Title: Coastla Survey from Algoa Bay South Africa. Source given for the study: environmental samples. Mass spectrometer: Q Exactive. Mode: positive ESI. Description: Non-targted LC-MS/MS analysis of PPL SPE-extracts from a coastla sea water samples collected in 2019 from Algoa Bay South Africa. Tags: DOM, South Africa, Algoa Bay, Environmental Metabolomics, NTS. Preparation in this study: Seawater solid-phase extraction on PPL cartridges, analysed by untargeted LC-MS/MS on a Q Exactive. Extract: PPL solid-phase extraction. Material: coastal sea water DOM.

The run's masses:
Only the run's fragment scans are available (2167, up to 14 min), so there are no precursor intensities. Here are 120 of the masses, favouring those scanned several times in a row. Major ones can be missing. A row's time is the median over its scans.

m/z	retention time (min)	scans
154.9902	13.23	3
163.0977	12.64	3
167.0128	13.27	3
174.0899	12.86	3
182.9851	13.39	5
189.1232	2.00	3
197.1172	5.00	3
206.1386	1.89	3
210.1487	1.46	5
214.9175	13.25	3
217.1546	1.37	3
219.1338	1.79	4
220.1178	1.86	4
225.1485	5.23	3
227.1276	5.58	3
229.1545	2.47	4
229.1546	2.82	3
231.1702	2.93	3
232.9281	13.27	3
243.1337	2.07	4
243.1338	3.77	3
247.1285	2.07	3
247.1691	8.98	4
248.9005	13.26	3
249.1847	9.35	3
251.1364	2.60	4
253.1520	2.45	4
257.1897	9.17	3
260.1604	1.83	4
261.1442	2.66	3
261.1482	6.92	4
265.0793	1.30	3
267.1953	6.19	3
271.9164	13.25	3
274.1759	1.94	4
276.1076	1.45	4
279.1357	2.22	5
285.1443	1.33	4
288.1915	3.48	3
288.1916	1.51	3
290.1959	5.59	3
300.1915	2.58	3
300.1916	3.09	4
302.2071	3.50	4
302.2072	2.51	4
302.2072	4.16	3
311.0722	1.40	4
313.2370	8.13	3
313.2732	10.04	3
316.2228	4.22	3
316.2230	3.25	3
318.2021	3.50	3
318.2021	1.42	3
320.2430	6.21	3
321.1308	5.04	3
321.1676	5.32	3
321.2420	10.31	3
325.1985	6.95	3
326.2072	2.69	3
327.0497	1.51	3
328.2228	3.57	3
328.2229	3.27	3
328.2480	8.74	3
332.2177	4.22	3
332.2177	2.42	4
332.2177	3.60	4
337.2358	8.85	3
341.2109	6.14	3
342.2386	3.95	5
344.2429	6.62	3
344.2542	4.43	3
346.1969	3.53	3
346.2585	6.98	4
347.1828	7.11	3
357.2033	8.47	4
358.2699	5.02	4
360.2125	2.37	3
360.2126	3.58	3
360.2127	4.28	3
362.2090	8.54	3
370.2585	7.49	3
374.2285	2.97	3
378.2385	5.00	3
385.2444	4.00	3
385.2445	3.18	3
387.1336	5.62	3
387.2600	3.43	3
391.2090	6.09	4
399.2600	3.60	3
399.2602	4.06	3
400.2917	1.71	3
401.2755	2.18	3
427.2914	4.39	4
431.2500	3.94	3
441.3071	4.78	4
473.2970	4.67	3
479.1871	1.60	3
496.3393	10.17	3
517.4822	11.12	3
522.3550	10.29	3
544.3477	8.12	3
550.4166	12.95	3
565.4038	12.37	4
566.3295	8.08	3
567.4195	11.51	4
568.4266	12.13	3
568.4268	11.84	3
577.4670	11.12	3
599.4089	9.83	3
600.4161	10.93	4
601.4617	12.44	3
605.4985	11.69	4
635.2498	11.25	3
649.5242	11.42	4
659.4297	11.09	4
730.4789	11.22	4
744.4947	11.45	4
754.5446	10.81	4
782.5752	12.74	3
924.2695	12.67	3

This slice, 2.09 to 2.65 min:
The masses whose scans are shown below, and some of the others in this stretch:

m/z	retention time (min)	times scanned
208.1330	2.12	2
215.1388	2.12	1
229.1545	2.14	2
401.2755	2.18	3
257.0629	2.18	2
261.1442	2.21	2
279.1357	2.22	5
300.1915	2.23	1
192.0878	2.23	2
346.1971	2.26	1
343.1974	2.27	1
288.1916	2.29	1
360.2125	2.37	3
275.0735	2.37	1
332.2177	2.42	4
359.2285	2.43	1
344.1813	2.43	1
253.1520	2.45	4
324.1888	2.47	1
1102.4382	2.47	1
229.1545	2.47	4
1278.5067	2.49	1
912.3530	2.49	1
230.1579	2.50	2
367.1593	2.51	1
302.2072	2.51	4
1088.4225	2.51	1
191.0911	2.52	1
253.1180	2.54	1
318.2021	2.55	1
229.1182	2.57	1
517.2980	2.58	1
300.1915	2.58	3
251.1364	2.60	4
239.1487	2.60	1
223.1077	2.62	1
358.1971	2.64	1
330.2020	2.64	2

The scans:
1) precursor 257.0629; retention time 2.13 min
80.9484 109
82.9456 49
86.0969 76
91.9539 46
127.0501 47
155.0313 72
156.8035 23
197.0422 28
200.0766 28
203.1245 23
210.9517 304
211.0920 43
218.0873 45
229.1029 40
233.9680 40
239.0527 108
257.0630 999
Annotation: Neutral losses: H2O to 239.0527. Low-mass fragments fit 127.0501 C5H7N2O2+.

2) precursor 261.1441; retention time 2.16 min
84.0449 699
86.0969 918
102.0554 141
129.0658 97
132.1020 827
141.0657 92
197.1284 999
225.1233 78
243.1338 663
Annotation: Ion C11H21N2O5+, likely [M+H]+ of C11H20N2O5; structure open. Likely class: Carboxylic acids and derivatives.
Peak assignments: 243.1338 C11H19N2O4+ (loss of H2O); 225.1233 C11H17N2O3+ (loss of 2 H2O); 197.1284 C10H17N2O2+ (loss of CH2O2 + H2O); 141.0657 C6H9N2O2+; 132.1020 C6H14NO2+; 129.0658 C5H9N2O2+; 102.0554 C4H8NO2+; 86.0969 C5H12N+; 84.0449 C4H6NO+
Ranked candidates for C11H20N2O5 [M+H]+: Glu-Leu, CC(C)CC(NC(=O)C(N)CCC(=O)O)C(=O)O, p=0.50; glutamylisoleucine, CCC(C)C(NC(=O)C(N)CCC(=O)O)C(=O)O, p=0.04; not listed, p=0.46

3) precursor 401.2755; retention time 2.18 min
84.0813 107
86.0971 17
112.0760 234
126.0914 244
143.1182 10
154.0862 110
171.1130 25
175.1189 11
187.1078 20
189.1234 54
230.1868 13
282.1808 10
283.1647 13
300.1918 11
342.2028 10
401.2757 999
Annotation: Tentative composition C19H37N4O5+. The call may need more than this one scan.
Peak assignments: 401.2757 C19H37N4O5+ precursor; 342.2028 C16H28N3O5+ (loss of C3H9N); 300.1918 C14H26N3O4+; 283.1647 C14H23N2O4+; 282.1808 C14H24N3O3+; 230.1868 C11H24N3O2+; 189.1234 C8H17N2O3+; 187.1078 C8H15N2O3+; 175.1189 C6H15N4O2+; 171.1130 C8H15N2O2+; 154.0862 C8H12NO2+; 143.1182 C7H15N2O+; 126.0914 C7H12NO+; 112.0760 C6H10NO+; 86.0971 C5H12N+; 84.0813 C5H10N+

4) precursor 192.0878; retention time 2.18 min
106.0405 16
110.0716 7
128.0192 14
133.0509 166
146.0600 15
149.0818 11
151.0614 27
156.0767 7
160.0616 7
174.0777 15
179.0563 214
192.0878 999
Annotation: Ion C8H10N5O+, likely [M+H]+ of C8H9N5O; structure open.

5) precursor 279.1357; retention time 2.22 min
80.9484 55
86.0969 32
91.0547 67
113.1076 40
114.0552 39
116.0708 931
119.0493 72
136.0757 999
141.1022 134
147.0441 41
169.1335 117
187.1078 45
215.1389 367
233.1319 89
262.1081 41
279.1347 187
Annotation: Tentative composition C11H23N2O4S+.
Peak assignments: 279.1347 C11H23N2O4S+ precursor; 233.1319 C10H21N2O2S+ (loss of CH2O2); 215.1389 C10H19N2O3+ (loss of CH4OS); 187.1078 C8H15N2O3+ (loss of C3H8OS); 169.1335 C9H17N2O+; 147.0441 C9H7O2+; 141.1022 C7H13N2O+; 136.0757 C8H10NO+; 119.0493 C8H7O+; 116.0708 C5H10NO2+; 91.0547 C7H7+

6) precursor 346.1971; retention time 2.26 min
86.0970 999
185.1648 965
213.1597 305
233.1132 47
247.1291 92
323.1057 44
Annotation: Ion C15H28N3O6+, likely [M+H]+ of C15H27N3O6; structure open.
Peak assignments: 247.1291 C10H19N2O5+ (loss of C5H9NO); 233.1132 C9H17N2O5+; 213.1597 C11H21N2O2+; 185.1648 C10H21N2O+; 86.0970 C5H12N+

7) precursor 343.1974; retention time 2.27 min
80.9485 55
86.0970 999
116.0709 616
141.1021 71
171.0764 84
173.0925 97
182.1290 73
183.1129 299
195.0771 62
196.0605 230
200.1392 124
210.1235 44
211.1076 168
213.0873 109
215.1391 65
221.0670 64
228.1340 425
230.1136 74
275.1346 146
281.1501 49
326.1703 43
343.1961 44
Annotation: [M+H]+ of C15H26N4O5; a weak lead is Leu-Asn-Pro, CC(C)CC(N)C(=O)NC(CC(N)=O)C(=O)N1CCCC1C(=O)O or something close to it.
Peak assignments: 343.1961 C15H27N4O5+ precursor; 281.1501 C14H21N2O4+ (loss of CH6N2O); 275.1346 C10H19N4O5+ (loss of C5H8); 230.1136 C9H16N3O4+; 228.1340 C10H18N3O3+; 215.1391 C10H19N2O3+; 213.0873 C9H13N2O4+; 211.1076 C10H15N2O3+; 210.1235 C10H16N3O2+; 200.1392 C9H18N3O2+; 196.0605 C9H10NO4+; 195.0771 C9H11N2O3+; 183.1129 C9H15N2O2+; 182.1290 C9H16N3O+; 173.0925 C7H13N2O3+; 171.0764 C7H11N2O3+; 141.1021 C7H13N2O+; 116.0709 C5H10NO2+; 86.0970 C5H12N+

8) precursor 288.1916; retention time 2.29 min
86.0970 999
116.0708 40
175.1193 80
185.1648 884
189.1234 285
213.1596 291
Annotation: Ion C13H26N3O4+, likely [M+H]+ of C13H25N3O4; structure open. Likely class: Polypeptides.
Peak assignments: 213.1596 C11H21N2O2+ (loss of C2H5NO2); 189.1234 C8H17N2O3+ (loss of C5H9NO); 185.1648 C10H21N2O+; 86.0970 C5H12N+

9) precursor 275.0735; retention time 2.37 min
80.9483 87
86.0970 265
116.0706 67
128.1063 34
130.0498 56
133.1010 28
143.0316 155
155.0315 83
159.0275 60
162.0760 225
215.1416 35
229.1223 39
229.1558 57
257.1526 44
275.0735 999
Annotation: Neutral losses: C5H8O4 to 143.0316. Low-mass fragments fit 133.1010 C10H13+, 130.0498 C5H8NO3+, 116.0706 C5H10NO2+.

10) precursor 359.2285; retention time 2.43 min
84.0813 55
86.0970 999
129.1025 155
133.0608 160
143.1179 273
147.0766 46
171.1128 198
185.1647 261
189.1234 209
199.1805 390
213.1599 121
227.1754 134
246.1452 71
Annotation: Ion C16H31N4O5+, likely [M+H]+ of C16H30N4O5; structure open.
Peak assignments: 246.1452 C10H20N3O4+; 227.1754 C12H23N2O2+; 213.1599 C11H21N2O2+; 199.1805 C11H23N2O+; 189.1234 C8H17N2O3+; 185.1647 C10H21N2O+; 171.1128 C8H15N2O2+; 147.0766 C5H11N2O3+; 143.1179 C7H15N2O+; 133.0608 C4H9N2O3+; 129.1025 C6H13N2O+; 86.0970 C5H12N+; 84.0813 C5H10N+

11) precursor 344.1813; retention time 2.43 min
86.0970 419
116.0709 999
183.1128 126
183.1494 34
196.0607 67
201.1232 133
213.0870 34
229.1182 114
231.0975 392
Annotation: Ion C15H26N3O6+, likely [M+H]+ of C15H25N3O6; structure open.
Peak assignments: 231.0975 C9H15N2O5+; 229.1182 C10H17N2O4+; 201.1232 C9H17N2O3+; 196.0607 C9H10NO4+; 183.1128 C9H15N2O2+; 116.0709 C5H10NO2+; 86.0970 C5H12N+
Ranked candidates for C15H25N3O6 [M+H]+: Ile-Asp-Pro, CCC(C)C(N)C(=O)NC(CC(=O)O)C(=O)N1CCCC1C(=O)O, p=0.18; Leu-Asp-Pro, CC(C)CC(N)C(=O)NC(CC(=O)O)C(=O)N1CCCC1C(=O)O, p=0.17; not listed, p=0.65

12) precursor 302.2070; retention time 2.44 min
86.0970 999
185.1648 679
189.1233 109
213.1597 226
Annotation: Ion C14H28N3O4+, likely [M+H]+ of C14H27N3O4; structure open.
Peak assignments: 213.1597 C11H21N2O2+ (loss of C3H7NO2); 189.1233 C8H17N2O3+; 185.1648 C10H21N2O+; 86.0970 C5H12N+

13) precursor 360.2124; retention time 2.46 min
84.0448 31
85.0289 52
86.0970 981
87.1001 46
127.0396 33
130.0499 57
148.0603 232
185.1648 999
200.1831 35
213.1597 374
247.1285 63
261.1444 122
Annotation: Ion C16H30N3O6+, likely [M+H]+ of C16H29N3O6; structure open.
Peak assignments: 261.1444 C11H21N2O5+ (loss of C5H9NO); 247.1285 C10H19N2O5+; 213.1597 C11H21N2O2+; 185.1648 C10H21N2O+; 148.0603 C5H10NO4+; 130.0499 C5H8NO3+; 86.0970 C5H12N+; 85.0289 C4H5O2+
Ranked candidates for C16H29N3O6 [M+H]+: Leu-Val-Glu, CC(C)CC(N)C(=O)NC(C(=O)NC(CCC(=O)O)C(=O)O)C(C)C, p=0.18; Ile-Val-Glu, CCC(C)C(N)C(=O)NC(C(=O)NC(CCC(=O)O)C(=O)O)C(C)C, p=0.09; Val-Leu-Glu, CC(C)CC(NC(=O)C(N)C(C)C)C(=O)NC(CCC(=O)O)C(=O)O, p=0.04; not listed, p=0.69

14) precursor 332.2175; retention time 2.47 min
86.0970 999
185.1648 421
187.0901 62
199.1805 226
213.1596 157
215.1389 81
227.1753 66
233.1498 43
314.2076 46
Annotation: [M+H]+ of C15H29N3O5; a weak lead is Leu-Val-Thr, CC(C)CC(N)C(=O)NC(C(=O)NC(C(=O)O)C(C)O)C(C)C or something close to it.
Peak assignments: 314.2076 C15H28N3O4+ (loss of H2O); 233.1498 C10H21N2O4+ (loss of C5H9NO); 227.1753 C12H23N2O2+; 215.1389 C10H19N2O3+; 213.1596 C11H21N2O2+; 199.1805 C11H23N2O+; 185.1648 C10H21N2O+; 86.0970 C5H12N+
Ranked candidates for C15H29N3O5 [M+H]+: Leu-Val-Thr, CC(C)CC(N)C(=O)NC(C(=O)NC(C(=O)O)C(C)O)C(C)C, p=0.09; Val-Leu-Thr, CC(C)CC(NC(=O)C(N)C(C)C)C(=O)NC(C(=O)O)C(C)O, p=0.05; Ile-Val-Thr, CCC(C)C(N)C(=O)NC(C(=O)NC(C(=O)O)C(C)O)C(C)C, p=0.04; not listed, p=0.82

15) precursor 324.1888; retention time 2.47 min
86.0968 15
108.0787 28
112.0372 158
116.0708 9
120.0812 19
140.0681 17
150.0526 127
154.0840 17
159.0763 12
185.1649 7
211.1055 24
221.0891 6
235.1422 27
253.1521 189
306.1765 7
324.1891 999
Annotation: Elutes with scan 12, and together they fit one molecule, C14H27N3O4, as [M+H]+ there and [M+Na]+ here. So this ion is probably C14H27N3NaO4+.
Peak assignments: 324.1891 C14H27N3NaO4+ precursor; 253.1521 C11H22N2NaO3+ (loss of C3H5NO); 235.1422 C11H20N2NaO2+ (loss of C3H7NO2); 211.1055 C8H16N2NaO3+; 159.0763 C6H11N2O3+; 154.0840 C6H13NNaO2+; 150.0526 C6H9NNaO2+; 140.0681 C5H11NNaO2+; 120.0812 C8H10N+; 116.0708 C5H10NO2+; 112.0372 C3H7NNaO2+; 108.0787 C5H11NNa+; 86.0968 C5H12N+

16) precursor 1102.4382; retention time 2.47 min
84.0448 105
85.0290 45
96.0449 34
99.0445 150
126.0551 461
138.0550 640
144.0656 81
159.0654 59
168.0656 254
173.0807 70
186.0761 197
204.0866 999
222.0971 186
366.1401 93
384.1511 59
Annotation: Low-mass fragments fit 168.0656 C8H10NO3+, 159.0654 C7H11O4+, 144.0656 C6H10NO3+, 138.0550 C7H8NO2+, 126.0551 C6H8NO2+, 99.0445 C5H7O2+, 84.0448 C4H6NO+.

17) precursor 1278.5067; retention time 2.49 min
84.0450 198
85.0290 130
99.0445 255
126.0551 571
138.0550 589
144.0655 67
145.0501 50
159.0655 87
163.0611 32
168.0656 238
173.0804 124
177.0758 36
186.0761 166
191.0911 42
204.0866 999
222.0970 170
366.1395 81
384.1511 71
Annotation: Low-mass fragments fit 168.0656 C8H10NO3+, 159.0655 C7H11O4+, 145.0501 C6H9O4+, 144.0655 C6H10NO3+, 138.0550 C7H8NO2+, 126.0551 C6H8NO2+, 99.0445 C5H7O2+, 85.0290 C4H5O2+, 84.0450 C4H6NO+. Commonly read as 84.0450 (glutamate or glutamine fragment), though other structures fit.

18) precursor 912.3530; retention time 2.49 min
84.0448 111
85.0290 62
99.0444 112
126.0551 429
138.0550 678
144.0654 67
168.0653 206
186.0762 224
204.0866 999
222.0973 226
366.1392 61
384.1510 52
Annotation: Tentative composition C35H62NO26+.
Peak assignments: 384.1510 C14H26NO11+; 366.1392 C14H24NO10+; 222.0973 C8H16NO6+; 204.0866 C8H14NO5+; 186.0762 C8H12NO4+; 168.0653 C8H10NO3+; 144.0654 C6H10NO3+; 138.0550 C7H8NO2+; 126.0551 C6H8NO2+; 99.0444 C5H7O2+; 85.0290 C4H5O2+; 84.0448 C4H6NO+

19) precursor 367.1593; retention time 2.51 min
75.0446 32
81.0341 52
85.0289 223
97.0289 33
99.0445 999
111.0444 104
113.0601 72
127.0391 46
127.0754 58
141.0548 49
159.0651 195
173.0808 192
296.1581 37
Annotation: Ion C15H27O10+, likely [M+H]+ of C15H26O10; structure open.
Peak assignments: 173.0808 C8H13O4+; 159.0651 C7H11O4+; 141.0548 C7H9O3+; 127.0754 C7H11O2+; 127.0391 C6H7O3+; 113.0601 C6H9O2+; 111.0444 C6H7O2+; 99.0445 C5H7O2+; 85.0289 C4H5O2+; 81.0341 C5H5O+

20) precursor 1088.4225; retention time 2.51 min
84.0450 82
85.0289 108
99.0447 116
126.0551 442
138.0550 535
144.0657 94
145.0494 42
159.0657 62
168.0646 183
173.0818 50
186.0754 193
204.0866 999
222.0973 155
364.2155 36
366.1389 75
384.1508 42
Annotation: Low-mass fragments fit 159.0657 C7H11O4+, 144.0657 C6H10NO3+, 138.0550 C7H8NO2+, 126.0551 C6H8NO2+, 85.0289 C4H5O2+, 84.0450 C4H6NO+.

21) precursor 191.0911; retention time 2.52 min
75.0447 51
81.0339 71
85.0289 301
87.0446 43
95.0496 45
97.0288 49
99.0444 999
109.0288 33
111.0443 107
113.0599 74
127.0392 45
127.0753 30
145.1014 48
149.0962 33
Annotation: Ion C8H15O5+, likely [M+H]+ of C8H14O5; structure open.
Peak assignments: 127.0392 C6H7O3+; 113.0599 C6H9O2+ (loss of C2H6O3); 111.0443 C6H7O2+; 99.0444 C5H7O2+ (loss of C3H8O3); 97.0288 C5H5O2+; 95.0496 C6H7O+; 87.0446 C4H7O2+; 85.0289 C4H5O2+; 81.0339 C5H5O+; 75.0447 C3H7O2+

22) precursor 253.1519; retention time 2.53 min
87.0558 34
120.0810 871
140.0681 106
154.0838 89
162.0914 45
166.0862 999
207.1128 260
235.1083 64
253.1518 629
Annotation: Ion C11H22N2NaO3+, likely [M+Na]+ of C11H22N2O3; structure open.
Peak assignments: 253.1518 C11H22N2NaO3+ precursor; 166.0862 C9H12NO2+; 162.0914 C10H12NO+; 154.0838 C6H13NNaO2+ (loss of C5H9NO); 140.0681 C5H11NNaO2+; 120.0810 C8H10N+

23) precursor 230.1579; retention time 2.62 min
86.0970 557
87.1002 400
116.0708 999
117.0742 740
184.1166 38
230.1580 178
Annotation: Ion C11H21N2O3+, likely [M+H]+ of C11H20N2O3; structure open. The selected precursor is its M+1 isotope peak.

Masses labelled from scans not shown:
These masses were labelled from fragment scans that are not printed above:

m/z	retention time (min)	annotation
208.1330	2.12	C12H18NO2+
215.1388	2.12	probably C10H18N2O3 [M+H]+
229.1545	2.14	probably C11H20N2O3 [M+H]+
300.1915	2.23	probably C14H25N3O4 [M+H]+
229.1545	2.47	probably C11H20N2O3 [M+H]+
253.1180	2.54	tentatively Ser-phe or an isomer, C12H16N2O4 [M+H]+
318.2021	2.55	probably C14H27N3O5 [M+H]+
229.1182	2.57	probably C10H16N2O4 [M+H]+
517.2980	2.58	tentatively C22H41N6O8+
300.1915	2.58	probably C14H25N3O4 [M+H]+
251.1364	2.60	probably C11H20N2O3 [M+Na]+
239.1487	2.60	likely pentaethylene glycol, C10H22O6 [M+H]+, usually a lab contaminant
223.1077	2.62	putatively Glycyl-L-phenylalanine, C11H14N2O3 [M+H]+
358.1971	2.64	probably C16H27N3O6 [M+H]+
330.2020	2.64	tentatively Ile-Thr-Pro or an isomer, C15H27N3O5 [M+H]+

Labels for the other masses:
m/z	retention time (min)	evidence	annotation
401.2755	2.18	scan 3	tentatively C19H37N4O5+
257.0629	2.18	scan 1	unassigned
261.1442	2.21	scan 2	probably C11H20N2O5 [M+H]+
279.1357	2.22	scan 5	tentatively C11H23N2O4S+
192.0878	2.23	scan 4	probably C8H9N5O [M+H]+
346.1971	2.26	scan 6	probably C15H27N3O6 [M+H]+
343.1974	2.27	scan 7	tentatively Leu-Asn-Pro or an isomer, C15H26N4O5 [M+H]+
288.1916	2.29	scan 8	probably C13H25N3O4 [M+H]+
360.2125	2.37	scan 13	probably C16H29N3O6 [M+H]+
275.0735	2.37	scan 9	unassigned
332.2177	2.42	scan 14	tentatively Leu-Val-Thr or an isomer, C15H29N3O5 [M+H]+
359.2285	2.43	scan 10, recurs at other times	probably C16H30N4O5 [M+H]+ (perhaps background, or a peak's tail)
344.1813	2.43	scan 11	probably C15H25N3O6 [M+H]+
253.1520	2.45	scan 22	probably C11H22N2O3 [M+Na]+
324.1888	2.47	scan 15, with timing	probably [M+Na]+ of the molecule that gives 302.2072 (C14H27N3O4)
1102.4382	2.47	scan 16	unassigned
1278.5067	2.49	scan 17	unassigned
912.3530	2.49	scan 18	tentatively C35H62NO26+
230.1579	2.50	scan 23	perhaps an isotope peak of C11H21N2O3+
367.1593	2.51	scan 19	probably C15H26O10 [M+H]+
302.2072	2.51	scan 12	probably C14H27N3O4 [M+H]+
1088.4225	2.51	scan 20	unassigned
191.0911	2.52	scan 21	probably C8H14O5 [M+H]+

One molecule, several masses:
- At 2.51 min, 2 masses probably come from one molecule, C14H27N3O4: 302.2072 [M+H]+ and 324.1888 [M+Na]+.